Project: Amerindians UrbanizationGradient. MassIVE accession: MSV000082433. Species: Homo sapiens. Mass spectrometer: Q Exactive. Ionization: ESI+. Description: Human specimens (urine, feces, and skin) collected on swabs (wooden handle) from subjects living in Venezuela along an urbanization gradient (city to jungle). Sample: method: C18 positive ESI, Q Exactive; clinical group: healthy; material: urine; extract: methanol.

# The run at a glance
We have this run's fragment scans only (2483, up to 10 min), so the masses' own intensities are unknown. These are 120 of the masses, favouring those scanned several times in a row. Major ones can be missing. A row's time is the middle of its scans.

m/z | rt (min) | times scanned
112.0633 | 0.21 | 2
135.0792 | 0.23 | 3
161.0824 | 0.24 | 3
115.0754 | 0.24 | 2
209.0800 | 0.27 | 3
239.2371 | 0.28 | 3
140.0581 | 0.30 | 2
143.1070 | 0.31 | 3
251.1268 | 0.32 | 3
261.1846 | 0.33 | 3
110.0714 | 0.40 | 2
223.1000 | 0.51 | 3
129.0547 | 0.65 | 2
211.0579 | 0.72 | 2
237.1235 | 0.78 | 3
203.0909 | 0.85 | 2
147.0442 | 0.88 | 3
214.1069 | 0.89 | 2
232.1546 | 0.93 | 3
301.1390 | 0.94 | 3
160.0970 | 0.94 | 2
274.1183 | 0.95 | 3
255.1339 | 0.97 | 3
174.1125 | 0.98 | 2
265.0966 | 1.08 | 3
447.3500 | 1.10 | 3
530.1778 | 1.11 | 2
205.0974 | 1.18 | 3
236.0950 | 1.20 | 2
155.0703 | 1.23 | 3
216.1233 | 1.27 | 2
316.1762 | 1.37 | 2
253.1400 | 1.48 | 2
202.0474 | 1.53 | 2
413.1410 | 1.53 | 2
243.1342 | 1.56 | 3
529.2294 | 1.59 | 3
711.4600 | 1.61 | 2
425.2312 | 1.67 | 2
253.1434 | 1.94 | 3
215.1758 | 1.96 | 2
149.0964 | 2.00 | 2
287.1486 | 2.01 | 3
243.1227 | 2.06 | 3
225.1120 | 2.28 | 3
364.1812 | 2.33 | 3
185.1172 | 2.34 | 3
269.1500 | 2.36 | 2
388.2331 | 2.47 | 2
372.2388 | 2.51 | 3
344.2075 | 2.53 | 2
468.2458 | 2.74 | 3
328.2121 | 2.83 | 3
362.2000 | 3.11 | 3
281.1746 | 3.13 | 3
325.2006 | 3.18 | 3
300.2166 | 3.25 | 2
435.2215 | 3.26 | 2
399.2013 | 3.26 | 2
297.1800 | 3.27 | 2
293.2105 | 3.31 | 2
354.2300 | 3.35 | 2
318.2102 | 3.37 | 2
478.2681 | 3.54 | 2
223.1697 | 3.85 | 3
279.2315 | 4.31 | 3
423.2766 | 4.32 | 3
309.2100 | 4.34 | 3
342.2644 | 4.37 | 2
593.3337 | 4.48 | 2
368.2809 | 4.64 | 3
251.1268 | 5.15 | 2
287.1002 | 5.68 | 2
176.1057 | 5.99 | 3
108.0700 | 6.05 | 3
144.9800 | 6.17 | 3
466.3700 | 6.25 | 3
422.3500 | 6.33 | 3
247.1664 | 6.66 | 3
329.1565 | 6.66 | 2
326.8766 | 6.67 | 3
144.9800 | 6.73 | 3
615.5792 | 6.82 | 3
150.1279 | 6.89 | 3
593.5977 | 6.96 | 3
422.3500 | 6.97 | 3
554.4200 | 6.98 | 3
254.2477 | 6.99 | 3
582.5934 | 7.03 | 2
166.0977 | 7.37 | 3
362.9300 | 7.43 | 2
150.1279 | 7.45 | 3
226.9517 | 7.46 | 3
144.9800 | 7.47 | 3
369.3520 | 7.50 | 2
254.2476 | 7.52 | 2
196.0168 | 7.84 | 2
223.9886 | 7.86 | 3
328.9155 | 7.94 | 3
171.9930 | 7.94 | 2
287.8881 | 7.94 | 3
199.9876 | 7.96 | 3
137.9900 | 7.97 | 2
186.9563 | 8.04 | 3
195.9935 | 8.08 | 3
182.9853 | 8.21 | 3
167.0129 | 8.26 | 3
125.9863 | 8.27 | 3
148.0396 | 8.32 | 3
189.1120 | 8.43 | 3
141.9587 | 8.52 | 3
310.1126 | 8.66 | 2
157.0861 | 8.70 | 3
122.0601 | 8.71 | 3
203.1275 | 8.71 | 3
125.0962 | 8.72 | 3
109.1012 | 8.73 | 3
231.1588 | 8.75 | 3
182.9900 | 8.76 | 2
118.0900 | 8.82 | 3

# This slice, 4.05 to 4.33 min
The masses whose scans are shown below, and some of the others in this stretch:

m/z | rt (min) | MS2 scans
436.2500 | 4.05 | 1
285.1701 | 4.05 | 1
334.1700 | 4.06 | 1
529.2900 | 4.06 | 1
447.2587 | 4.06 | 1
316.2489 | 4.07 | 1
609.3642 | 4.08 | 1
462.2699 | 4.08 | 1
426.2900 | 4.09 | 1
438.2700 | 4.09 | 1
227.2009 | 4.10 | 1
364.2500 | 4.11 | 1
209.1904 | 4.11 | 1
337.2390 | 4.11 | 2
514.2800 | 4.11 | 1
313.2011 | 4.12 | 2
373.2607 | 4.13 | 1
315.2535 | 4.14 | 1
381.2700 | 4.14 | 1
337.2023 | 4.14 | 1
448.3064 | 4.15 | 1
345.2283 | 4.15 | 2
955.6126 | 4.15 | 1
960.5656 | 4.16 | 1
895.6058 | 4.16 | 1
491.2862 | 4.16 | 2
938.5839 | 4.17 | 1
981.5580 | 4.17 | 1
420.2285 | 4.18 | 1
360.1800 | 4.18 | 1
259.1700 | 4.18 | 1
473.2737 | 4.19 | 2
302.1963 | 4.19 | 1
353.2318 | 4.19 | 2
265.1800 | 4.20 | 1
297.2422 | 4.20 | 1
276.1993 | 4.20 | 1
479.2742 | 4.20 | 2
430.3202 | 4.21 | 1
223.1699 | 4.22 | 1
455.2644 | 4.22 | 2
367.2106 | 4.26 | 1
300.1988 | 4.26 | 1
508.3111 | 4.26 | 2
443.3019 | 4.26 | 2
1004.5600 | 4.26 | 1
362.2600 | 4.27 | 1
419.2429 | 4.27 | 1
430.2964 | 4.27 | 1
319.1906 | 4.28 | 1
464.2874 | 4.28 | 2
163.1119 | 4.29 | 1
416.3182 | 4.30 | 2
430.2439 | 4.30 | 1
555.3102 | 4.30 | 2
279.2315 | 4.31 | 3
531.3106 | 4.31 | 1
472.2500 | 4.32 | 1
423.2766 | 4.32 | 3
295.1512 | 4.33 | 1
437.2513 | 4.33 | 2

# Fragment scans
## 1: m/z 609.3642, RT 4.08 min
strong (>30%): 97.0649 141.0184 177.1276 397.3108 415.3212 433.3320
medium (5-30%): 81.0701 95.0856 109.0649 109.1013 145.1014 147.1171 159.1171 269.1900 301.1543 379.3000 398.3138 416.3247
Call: Likely formula C33H52O10 ([M+H]+, ion C33H53O10+). (p = 0.89). Likely class: Steroids and steroid derivatives.
Annotated peaks:
  433.3320 = C27H45O4+
  415.3212 = C27H43O3+
  397.3108 = C27H41O2+
  379.3000 = C27H39O+
  269.1900 = C19H25O+
  177.1276 = C12H17O+
  159.1171 = C12H15+
  147.1171 = C11H15+
  145.1014 = C11H13+
  141.0184 = C6H5O4+
  109.1013 = C8H13+
  109.0649 = C7H9O+
  97.0649 = C6H9O+
  95.0856 = C7H11+
  81.0701 = C6H9+

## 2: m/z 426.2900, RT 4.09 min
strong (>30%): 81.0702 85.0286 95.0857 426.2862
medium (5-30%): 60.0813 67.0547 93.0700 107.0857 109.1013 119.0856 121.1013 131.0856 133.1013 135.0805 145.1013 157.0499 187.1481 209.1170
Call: Small ions: 145.1013 C11H13+, 131.0856 C10H11+, 119.0856 C9H11+, 109.1013 C8H13+, 107.0857 C8H11+, 95.0857 C7H11+, 93.0700 C7H9+, 85.0286 C4H5O2+, 81.0702 C6H9+, 67.0547 C5H7+, 60.0813 C3H10N+. No formula scored well. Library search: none.

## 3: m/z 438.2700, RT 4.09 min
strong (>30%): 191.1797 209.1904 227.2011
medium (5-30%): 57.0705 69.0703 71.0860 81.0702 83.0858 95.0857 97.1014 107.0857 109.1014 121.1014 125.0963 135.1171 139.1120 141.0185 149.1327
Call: Likely formula C20H36O9 ([M+NH4]+, ion C20H40NO9+). (p = 0.99). Likely class: Fatty Acyls.
Annotated peaks:
  227.2011 = C14H27O2+
  209.1904 = C14H25O+
  191.1797 = C14H23+
  149.1327 = C11H17+
  141.0185 = C6H5O4+
  139.1120 = C9H15O+
  135.1171 = C10H15+
  125.0963 = C8H13O+
  109.1014 = C8H13+
  107.0857 = C8H11+
  97.1014 = C7H13+
  95.0857 = C7H11+
  83.0858 = C6H11+
  81.0702 = C6H9+
  71.0860 = C5H11+
  69.0703 = C5H9+
  57.0705 = C4H9+

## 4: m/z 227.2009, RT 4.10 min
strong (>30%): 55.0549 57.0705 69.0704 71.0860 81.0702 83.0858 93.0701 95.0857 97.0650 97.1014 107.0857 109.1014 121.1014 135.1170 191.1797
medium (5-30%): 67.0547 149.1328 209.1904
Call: Composition C14H27O2+; not identified further. (p = 1.00).
Annotated peaks:
  209.1904 = C14H25O+ (loss of H2O)
  191.1797 = C14H23+ (loss of 2 H2O)
  149.1328 = C11H17+
  109.1014 = C8H13+
  107.0857 = C8H11+
  97.1014 = C7H13+
  97.0650 = C6H9O+
  95.0857 = C7H11+
  93.0701 = C7H9+
  83.0858 = C6H11+
  81.0702 = C6H9+
  71.0860 = C5H11+
  69.0704 = C5H9+
  67.0547 = C5H7+
  57.0705 = C4H9+
  55.0549 = C4H7+

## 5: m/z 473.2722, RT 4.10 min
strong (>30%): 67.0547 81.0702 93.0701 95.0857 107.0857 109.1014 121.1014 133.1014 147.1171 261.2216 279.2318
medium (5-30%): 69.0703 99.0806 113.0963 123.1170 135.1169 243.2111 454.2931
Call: Tentative composition C24H41O9+. (p = 0.64).
Annotated peaks:
  279.2318 = C18H31O2+
  261.2216 = C18H29O+
  243.2111 = C18H27+
  147.1171 = C11H15+
  135.1169 = C10H15+
  123.1170 = C9H15+
  113.0963 = C7H13O+
  109.1014 = C8H13+
  107.0857 = C8H11+
  99.0806 = C6H11O+
  95.0857 = C7H11+
  93.0701 = C7H9+
  81.0702 = C6H9+
  69.0703 = C5H9+
  67.0547 = C5H7+

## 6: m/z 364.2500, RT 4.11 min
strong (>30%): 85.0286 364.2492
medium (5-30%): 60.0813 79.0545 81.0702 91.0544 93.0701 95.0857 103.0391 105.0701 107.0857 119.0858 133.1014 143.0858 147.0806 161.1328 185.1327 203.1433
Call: Lipid: CAR 14:4 (C21H33NO4, [M+H]+). Double-bond position and branching are not determined.
Annotated peaks:
  364.2492 = C21H34NO4+ precursor
  203.1433 = C14H19O+
  185.1327 = C14H17+
  161.1328 = C12H17+
  147.0806 = C10H11O+
  143.0858 = C11H11+
  119.0858 = C9H11+
  107.0857 = C8H11+
  105.0701 = C8H9+
  103.0391 = C4H7O3+
  95.0857 = C7H11+
  93.0701 = C7H9+
  91.0544 = C7H7+
  85.0286 = C4H5O2+
  81.0702 = C6H9+
  79.0545 = C6H7+
  60.0813 = C3H10N+

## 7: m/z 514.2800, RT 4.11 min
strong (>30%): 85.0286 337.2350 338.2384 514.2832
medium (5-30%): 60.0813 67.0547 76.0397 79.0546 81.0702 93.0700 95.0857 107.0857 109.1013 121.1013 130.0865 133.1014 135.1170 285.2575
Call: Small ions: 135.1170 C10H15+, 109.1013 C8H13+, 107.0857 C8H11+, 95.0857 C7H11+, 93.0700 C7H9+, 85.0286 C4H5O2+, 81.0702 C6H9+, 79.0546 C6H7+, 76.0397 C2H6NO2+, 67.0547 C5H7+, 60.0813 C3H10N+. No formula scored well. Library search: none.

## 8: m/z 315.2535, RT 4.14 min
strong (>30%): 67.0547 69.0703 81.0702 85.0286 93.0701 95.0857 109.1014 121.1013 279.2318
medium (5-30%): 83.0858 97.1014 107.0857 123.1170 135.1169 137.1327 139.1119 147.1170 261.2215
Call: Tentatively the lipid FA 18:1;O2 (C18H34O4, [M+H]+). (p = 0.54).
Annotated peaks:
  279.2318 = C18H31O2+ (loss of 2 H2O)
  261.2215 = C18H29O+ (loss of 3 H2O)
  147.1170 = C11H15+
  139.1119 = C9H15O+
  137.1327 = C10H17+
  135.1169 = C10H15+
  123.1170 = C9H15+
  109.1014 = C8H13+
  107.0857 = C8H11+
  97.1014 = C7H13+
  95.0857 = C7H11+
  93.0701 = C7H9+
  85.0286 = C4H5O2+
  83.0858 = C6H11+
  81.0702 = C6H9+
  69.0703 = C5H9+
  67.0547 = C5H7+

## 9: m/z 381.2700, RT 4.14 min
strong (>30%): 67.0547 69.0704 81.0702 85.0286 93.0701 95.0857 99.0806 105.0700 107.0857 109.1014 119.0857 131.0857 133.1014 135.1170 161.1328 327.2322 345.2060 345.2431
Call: Small ions: 161.1328 C12H17+, 135.1170 C10H15+, 131.0857 C10H11+, 119.0857 C9H11+, 109.1014 C8H13+, 107.0857 C8H11+, 105.0700 C8H9+, 95.0857 C7H11+, 93.0701 C7H9+, 85.0286 C4H5O2+, 81.0702 C6H9+, 69.0704 C5H9+, 67.0547 C5H7+. No formula scored well. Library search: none.

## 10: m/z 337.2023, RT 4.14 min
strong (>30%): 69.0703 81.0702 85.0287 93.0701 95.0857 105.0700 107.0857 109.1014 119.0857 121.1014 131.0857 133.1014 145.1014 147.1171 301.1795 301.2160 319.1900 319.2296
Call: Tentative composition C19H29O5+. (p = 0.78).
Annotated peaks:
  319.1900 = C19H27O4+ (loss of H2O)
  301.1795 = C19H25O3+ (loss of 2 H2O)
  147.1171 = C11H15+
  145.1014 = C11H13+
  131.0857 = C10H11+
  119.0857 = C9H11+
  109.1014 = C8H13+
  107.0857 = C8H11+
  105.0700 = C8H9+
  95.0857 = C7H11+
  93.0701 = C7H9+
  85.0287 = C4H5O2+
  81.0702 = C6H9+
  69.0703 = C5H9+

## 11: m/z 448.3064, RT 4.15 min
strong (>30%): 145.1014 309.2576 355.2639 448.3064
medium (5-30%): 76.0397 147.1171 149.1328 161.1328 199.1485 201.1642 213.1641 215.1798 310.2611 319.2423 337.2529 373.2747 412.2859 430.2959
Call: Composition C26H42NO5+; not identified further. (p = 1.00). Likely class: Steroids and steroid derivatives.
Annotated peaks:
  448.3064 = C26H42NO5+ precursor
  430.2959 = C26H40NO4+ (loss of H2O)
  412.2859 = C26H38NO3+ (loss of 2 H2O)
  373.2747 = C24H37O3+ (loss of C2H5NO2)
  355.2639 = C24H35O2+ (loss of C2H7NO3)
  337.2529 = C24H33O+
  319.2423 = C24H31+
  309.2576 = C23H33+
  215.1798 = C16H23+
  213.1641 = C16H21+
  201.1642 = C15H21+
  199.1485 = C15H19+
  161.1328 = C12H17+
  149.1328 = C11H17+
  147.1171 = C11H15+
  145.1014 = C11H13+
  76.0397 = C2H6NO2+

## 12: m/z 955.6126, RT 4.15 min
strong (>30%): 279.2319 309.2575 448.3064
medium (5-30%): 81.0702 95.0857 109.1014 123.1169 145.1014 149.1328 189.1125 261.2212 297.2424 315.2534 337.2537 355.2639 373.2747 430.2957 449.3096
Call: Small ions: 149.1328 C11H17+, 145.1014 C11H13+, 123.1169 C9H15+, 109.1014 C8H13+, 95.0857 C7H11+, 81.0702 C6H9+. No formula scored well. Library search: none.

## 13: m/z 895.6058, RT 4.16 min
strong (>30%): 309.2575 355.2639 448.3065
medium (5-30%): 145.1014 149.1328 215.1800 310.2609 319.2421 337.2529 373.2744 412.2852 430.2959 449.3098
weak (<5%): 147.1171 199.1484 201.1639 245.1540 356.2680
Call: Tentative composition C52H83N2O10+. (p = 0.89). Likely class: Steroids and steroid derivatives.
Annotated peaks:
  448.3065 = C26H42NO5+
  430.2959 = C26H40NO4+
  412.2852 = C26H38NO3+
  373.2744 = C24H37O3+
  355.2639 = C24H35O2+
  337.2529 = C24H33O+
  319.2421 = C24H31+
  309.2575 = C23H33+
  215.1800 = C16H23+
  199.1484 = C15H19+
  149.1328 = C11H17+
  145.1014 = C11H13+

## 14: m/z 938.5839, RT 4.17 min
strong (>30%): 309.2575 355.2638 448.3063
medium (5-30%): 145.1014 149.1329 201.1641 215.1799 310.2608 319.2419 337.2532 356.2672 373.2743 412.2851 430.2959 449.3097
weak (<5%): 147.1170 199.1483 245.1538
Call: Small ions: 149.1329 C11H17+, 145.1014 C11H13+. No formula scored well. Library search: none.

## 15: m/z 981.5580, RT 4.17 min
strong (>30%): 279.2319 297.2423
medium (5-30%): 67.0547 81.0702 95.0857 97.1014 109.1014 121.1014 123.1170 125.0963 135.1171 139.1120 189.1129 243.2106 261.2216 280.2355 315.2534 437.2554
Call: Tentative composition C48H85O20+. This ion alone may not settle the call. (p = 0.64).
Annotated peaks:
  437.2554 = C24H37O7+
  315.2534 = C18H35O4+
  297.2423 = C18H33O3+
  279.2319 = C18H31O2+
  261.2216 = C18H29O+
  243.2106 = C18H27+
  189.1129 = C9H17O4+
  139.1120 = C9H15O+
  135.1171 = C10H15+
  125.0963 = C8H13O+
  123.1170 = C9H15+
  109.1014 = C8H13+
  97.1014 = C7H13+
  95.0857 = C7H11+
  81.0702 = C6H9+
  67.0547 = C5H7+

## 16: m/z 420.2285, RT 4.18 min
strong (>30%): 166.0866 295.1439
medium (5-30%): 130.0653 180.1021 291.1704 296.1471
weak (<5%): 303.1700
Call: Tentative composition C25H30N3O3+. (p = 0.61).
Annotated peaks:
  303.1700 = C17H23N2O3+
  295.1439 = C18H19N2O2+
  291.1704 = C16H23N2O3+
  180.1021 = C10H14NO2+
  166.0866 = C9H12NO2+
  130.0653 = C9H8N+

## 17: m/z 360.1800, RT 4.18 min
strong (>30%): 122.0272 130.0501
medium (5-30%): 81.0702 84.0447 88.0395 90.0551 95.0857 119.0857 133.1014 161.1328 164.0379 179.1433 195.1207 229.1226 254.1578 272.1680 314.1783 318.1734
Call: Small ions: 161.1328 C12H17+, 130.0501 C5H8NO3+, 119.0857 C9H11+, 95.0857 C7H11+, 90.0551 C3H8NO2+, 88.0395 C3H6NO2+, 84.0447 C4H6NO+, 81.0702 C6H9+. No formula scored well. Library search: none.

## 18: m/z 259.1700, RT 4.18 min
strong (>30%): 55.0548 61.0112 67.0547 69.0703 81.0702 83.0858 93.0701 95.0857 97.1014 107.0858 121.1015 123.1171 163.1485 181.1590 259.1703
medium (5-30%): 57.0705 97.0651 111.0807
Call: Ranked ion formulas (unconfirmed): C17H23O2+ 0.73. If C17H23O2+: assigned product ions: 163.1485 C12H19+, 123.1171 C9H15+, 111.0807 C7H11O+, 107.0858 C8H11+, 97.1014 C7H13+, 97.0651 C6H9O+, 95.0857 C7H11+, 93.0701 C7H9+, 83.0858 C6H11+, 81.0702 C6H9+, 69.0703 C5H9+, 67.0547 C5H7+, 57.0705 C4H9+, 55.0548 C4H7+. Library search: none.

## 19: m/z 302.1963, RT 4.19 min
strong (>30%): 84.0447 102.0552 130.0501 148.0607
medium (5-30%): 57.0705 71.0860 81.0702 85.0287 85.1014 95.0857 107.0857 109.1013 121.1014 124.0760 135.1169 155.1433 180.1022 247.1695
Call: Likely Glu-C10:0, CCCCCCCCCC(=O)NC(CCC(=O)O)C(=O)O (C15H27NO5, [M+H]+). (p = 0.73). Likely class: Carboxylic acids and derivatives.
Annotated peaks:
  155.1433 = C10H19O+
  148.0607 = C5H10NO4+
  135.1169 = C10H15+
  130.0501 = C5H8NO3+
  124.0760 = C7H10NO+
  109.1013 = C8H13+
  107.0857 = C8H11+
  102.0552 = C4H8NO2+
  95.0857 = C7H11+
  85.1014 = C6H13+
  85.0287 = C4H5O2+
  84.0447 = C4H6NO+
  81.0702 = C6H9+
  71.0860 = C5H11+
  57.0705 = C4H9+
Ranked candidates for C15H27NO5 [M+H]+:
  Glu-C10:0, CCCCCCCCCC(=O)NC(CCC(=O)O)C(=O)O, p=73%
  not listed, p=27%

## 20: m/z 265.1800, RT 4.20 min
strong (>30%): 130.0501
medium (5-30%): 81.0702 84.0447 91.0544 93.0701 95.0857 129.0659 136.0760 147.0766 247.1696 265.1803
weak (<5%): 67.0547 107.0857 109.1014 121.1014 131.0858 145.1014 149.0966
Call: Tentative composition C16H25O3+. Some main peaks are unassigned, so the spectrum may be mixed.

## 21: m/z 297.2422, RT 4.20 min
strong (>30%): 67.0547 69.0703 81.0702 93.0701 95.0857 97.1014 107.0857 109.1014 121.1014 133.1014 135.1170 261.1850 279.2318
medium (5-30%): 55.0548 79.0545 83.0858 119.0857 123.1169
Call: Composition C18H33O3+; not identified further. Possibly formed in the source. (p = 1.00).
Annotated peaks:
  279.2318 = C18H31O2+ (loss of H2O)
  135.1170 = C10H15+
  123.1169 = C9H15+
  119.0857 = C9H11+
  109.1014 = C8H13+
  107.0857 = C8H11+
  97.1014 = C7H13+
  95.0857 = C7H11+
  93.0701 = C7H9+
  83.0858 = C6H11+
  81.0702 = C6H9+
  79.0545 = C6H7+
  69.0703 = C5H9+
  67.0547 = C5H7+
  55.0548 = C4H7+

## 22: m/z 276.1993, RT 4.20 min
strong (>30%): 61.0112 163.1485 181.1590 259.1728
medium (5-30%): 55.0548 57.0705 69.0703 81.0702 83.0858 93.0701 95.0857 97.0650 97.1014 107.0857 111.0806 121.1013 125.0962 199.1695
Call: Precursor loses NH3 to 259.1728. Ranked ion formulas (unconfirmed): C14H30NO2S+ 0.89. If right, neutral C14H29NO2S, [M+H]+. If C14H30NO2S+: assigned ions: 259.1728 C14H27O2S+, 199.1695 C12H23O2+, 181.1590 C12H21O+, 163.1485 C12H19+, 125.0962 C8H13O+, 111.0806 C7H11O+, 107.0857 C8H11+, 97.1014 C7H13+, 97.0650 C6H9O+, 95.0857 C7H11+, 93.0701 C7H9+, 83.0858 C6H11+, 81.0702 C6H9+, 69.0703 C5H9+, 61.0112 C2H5S+, 57.0705 C4H9+, 55.0548 C4H7+. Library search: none.

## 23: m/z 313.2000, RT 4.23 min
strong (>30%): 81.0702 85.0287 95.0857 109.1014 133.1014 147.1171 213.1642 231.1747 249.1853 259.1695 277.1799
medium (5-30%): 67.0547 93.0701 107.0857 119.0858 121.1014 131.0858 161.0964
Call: Tentative composition C17H29O5+. (p = 0.63).
Annotated peaks:
  277.1799 = C17H25O3+ (loss of 2 H2O)
  259.1695 = C17H23O2+ (loss of 3 H2O)
  249.1853 = C16H25O2+ (loss of CH2O2 + H2O)
  231.1747 = C16H23O+
  213.1642 = C16H21+
  161.0964 = C11H13O+
  147.1171 = C11H15+
  131.0858 = C10H11+
  119.0858 = C9H11+
  109.1014 = C8H13+
  107.0857 = C8H11+
  95.0857 = C7H11+
  93.0701 = C7H9+
  85.0287 = C4H5O2+
  81.0702 = C6H9+
  67.0547 = C5H7+

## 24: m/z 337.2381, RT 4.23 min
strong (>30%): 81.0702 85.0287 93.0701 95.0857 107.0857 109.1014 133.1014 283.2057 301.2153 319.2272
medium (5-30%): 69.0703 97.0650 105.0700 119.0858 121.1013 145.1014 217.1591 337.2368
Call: Composition C20H33O4+; not identified further. (p = 1.00).
Annotated peaks:
  337.2368 = C20H33O4+ precursor
  319.2272 = C20H31O3+ (loss of H2O)
  301.2153 = C20H29O2+ (loss of 2 H2O)
  283.2057 = C20H27O+ (loss of 3 H2O)
  217.1591 = C15H21O+
  145.1014 = C11H13+
  119.0858 = C9H11+
  109.1014 = C8H13+
  107.0857 = C8H11+
  105.0700 = C8H9+
  97.0650 = C6H9O+
  95.0857 = C7H11+
  93.0701 = C7H9+
  85.0287 = C4H5O2+
  81.0702 = C6H9+
  69.0703 = C5H9+

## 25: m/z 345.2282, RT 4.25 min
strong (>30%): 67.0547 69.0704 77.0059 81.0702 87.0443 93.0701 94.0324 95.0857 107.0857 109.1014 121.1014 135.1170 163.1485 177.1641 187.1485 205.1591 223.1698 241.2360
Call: Likely formula C18H32O6 ([M+H]+, ion C18H33O6+). This scan alone may not settle the call. (p = 0.75).
Annotated peaks:
  223.1698 = C14H23O2+
  187.1485 = C14H19+
  177.1641 = C13H21+
  163.1485 = C12H19+
  135.1170 = C10H15+
  109.1014 = C8H13+
  107.0857 = C8H11+
  95.0857 = C7H11+
  93.0701 = C7H9+
  87.0443 = C4H7O2+
  81.0702 = C6H9+
  69.0704 = C5H9+
  67.0547 = C5H7+

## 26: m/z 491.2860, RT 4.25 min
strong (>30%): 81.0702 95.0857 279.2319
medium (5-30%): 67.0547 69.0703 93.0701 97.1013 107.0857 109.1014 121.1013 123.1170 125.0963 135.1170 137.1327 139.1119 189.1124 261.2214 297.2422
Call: Likely formula C24H42O10 ([M+H]+, ion C24H43O10+). (p = 0.87). Likely class: Fatty Acyls.
Annotated peaks:
  297.2422 = C18H33O3+
  279.2319 = C18H31O2+
  261.2214 = C18H29O+
  189.1124 = C9H17O4+
  139.1119 = C9H15O+
  137.1327 = C10H17+
  135.1170 = C10H15+
  125.0963 = C8H13O+
  123.1170 = C9H15+
  109.1014 = C8H13+
  107.0857 = C8H11+
  97.1013 = C7H13+
  95.0857 = C7H11+
  93.0701 = C7H9+
  81.0702 = C6H9+
  69.0703 = C5H9+
  67.0547 = C5H7+
Ranked candidates for C24H42O10 [M+H]+:
  9-Hydroxy-10-O-glucuronoside-12Z-octadecenoate, CCCCCC=CCC(OC1OC(C(=O)O)C(O)C(O)C1O)C(O)CCCCCCCC(=O)O, p=10%
  12-Hydroxy-13-O-glucuronoside-octadec-9Z-enoate, CCCCCC(O)C(CC=CCCCCCCCC(=O)O)OC1OC(C(=O)O)C(O)C(O)C1O, p=8%
  12-O-Glucuronoside-13-hydroxyoctadec-9Z-enoate, CCCCCC(OC1OC(C(=O)O)C(O)C(O)C1O)C(O)CC=CCCCCCCCC(=O)O, p=8%
  not listed, p=74%

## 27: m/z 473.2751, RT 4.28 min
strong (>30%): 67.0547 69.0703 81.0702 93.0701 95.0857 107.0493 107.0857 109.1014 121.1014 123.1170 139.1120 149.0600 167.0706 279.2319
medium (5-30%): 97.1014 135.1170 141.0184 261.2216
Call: Tentative composition C24H41O9+. This ion alone may not settle the call. (p = 0.79).
Annotated peaks:
  279.2319 = C18H31O2+
  261.2216 = C18H29O+
  167.0706 = C9H11O3+
  149.0600 = C9H9O2+
  141.0184 = C6H5O4+
  139.1120 = C9H15O+
  135.1170 = C10H15+
  123.1170 = C9H15+
  109.1014 = C8H13+
  107.0857 = C8H11+
  107.0493 = C7H7O+
  97.1014 = C7H13+
  95.0857 = C7H11+
  93.0701 = C7H9+
  81.0702 = C6H9+
  69.0703 = C5H9+
  67.0547 = C5H7+

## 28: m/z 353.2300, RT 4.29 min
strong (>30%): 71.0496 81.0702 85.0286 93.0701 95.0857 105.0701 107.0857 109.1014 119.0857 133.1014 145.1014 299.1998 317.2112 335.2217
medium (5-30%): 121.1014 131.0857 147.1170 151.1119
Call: Tentative composition C20H33O5+. (p = 0.70).
Annotated peaks:
  335.2217 = C20H31O4+ (loss of H2O)
  317.2112 = C20H29O3+ (loss of 2 H2O)
  299.1998 = C20H27O2+ (loss of 3 H2O)
  151.1119 = C10H15O+
  147.1170 = C11H15+
  145.1014 = C11H13+
  131.0857 = C10H11+
  119.0857 = C9H11+
  109.1014 = C8H13+
  107.0857 = C8H11+
  105.0701 = C8H9+
  95.0857 = C7H11+
  93.0701 = C7H9+
  85.0286 = C4H5O2+
  81.0702 = C6H9+
  71.0496 = C4H7O+

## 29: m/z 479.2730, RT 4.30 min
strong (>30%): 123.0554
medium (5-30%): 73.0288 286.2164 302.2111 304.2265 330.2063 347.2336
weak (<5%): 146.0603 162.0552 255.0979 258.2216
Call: Tentative composition C25H39N2O7+. (p = 0.59).
Annotated peaks:
  347.2336 = C20H31N2O3+
  330.2063 = C20H28NO3+
  304.2265 = C19H30NO2+
  302.2111 = C19H28NO2+
  286.2164 = C19H28NO+
  258.2216 = C18H28N+
  255.0979 = C11H15N2O5+
  162.0552 = C9H8NO2+
  123.0554 = C6H7N2O+
  73.0288 = C3H5O2+

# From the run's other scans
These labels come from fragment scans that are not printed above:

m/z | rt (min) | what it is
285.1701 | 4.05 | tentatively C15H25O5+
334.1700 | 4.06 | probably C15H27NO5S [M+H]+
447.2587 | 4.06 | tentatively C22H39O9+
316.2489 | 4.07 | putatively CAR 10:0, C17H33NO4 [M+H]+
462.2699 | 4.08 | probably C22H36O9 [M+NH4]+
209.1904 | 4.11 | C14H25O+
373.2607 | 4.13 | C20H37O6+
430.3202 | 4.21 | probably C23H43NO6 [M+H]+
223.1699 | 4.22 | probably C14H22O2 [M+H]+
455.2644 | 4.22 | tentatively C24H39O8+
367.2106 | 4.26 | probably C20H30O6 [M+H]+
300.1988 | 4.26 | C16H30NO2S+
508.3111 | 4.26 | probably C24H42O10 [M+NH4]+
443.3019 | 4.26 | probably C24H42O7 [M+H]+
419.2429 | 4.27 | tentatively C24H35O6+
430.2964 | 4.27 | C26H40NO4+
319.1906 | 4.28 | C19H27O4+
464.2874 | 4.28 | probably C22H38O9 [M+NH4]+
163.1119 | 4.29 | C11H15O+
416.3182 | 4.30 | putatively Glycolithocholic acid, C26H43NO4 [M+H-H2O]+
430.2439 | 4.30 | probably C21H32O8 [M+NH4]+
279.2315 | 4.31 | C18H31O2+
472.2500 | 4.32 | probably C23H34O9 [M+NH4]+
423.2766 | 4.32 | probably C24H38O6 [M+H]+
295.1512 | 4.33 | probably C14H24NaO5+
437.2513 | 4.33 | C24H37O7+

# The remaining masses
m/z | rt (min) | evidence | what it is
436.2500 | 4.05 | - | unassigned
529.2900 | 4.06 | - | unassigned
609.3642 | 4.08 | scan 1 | probably C33H52O10 [M+H]+
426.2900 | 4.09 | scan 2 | unassigned
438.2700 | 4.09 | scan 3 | probably C20H36O9 [M+NH4]+
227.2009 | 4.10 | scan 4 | C14H27O2+
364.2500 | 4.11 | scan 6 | CAR 14:4, C21H33NO4 [M+H]+
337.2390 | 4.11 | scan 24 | C20H33O4+
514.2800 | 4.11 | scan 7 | unassigned
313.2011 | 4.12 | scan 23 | tentatively C17H29O5+
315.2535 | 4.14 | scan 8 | tentatively FA 18:1;O2, C18H34O4 [M+H]+
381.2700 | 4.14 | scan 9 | unassigned
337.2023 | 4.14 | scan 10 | tentatively C19H29O5+
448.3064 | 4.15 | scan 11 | C26H42NO5+
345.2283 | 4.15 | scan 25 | probably C18H32O6 [M+H]+
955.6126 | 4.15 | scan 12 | unassigned
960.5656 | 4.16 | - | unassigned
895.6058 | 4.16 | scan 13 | tentatively C52H83N2O10+
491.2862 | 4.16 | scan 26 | probably C24H42O10 [M+H]+
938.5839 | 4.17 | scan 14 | unassigned
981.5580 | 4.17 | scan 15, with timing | probably [2M+H]+ of the molecule that gives 491.2862 (C24H42O10)
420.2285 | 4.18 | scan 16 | tentatively C25H30N3O3+
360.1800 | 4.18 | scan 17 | unassigned
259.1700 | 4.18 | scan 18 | unassigned
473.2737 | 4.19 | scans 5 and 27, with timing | probably [M+H-H2O]+ of the molecule that gives 508.3111 (C24H42O10)
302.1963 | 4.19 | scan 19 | likely Glu-C10:0, C15H27NO5 [M+H]+
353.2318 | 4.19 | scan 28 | tentatively C20H33O5+
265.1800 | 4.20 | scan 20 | tentatively C16H25O3+ (the spectrum may be mixed)
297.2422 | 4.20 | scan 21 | C18H33O3+
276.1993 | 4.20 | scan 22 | unassigned
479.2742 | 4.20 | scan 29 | tentatively C25H39N2O7+
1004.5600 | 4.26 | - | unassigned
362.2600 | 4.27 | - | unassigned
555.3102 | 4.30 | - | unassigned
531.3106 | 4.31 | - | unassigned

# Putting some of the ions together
- At 4.16 min, 2 masses probably come from one molecule, C24H42O10: 491.2862 [M+H]+ and 981.5580 [2M+H]+.
- At 4.26 min, 2 masses probably come from one molecule, C24H42O10: 508.3111 [M+NH4]+ and 473.2737 [M+H-H2O]+.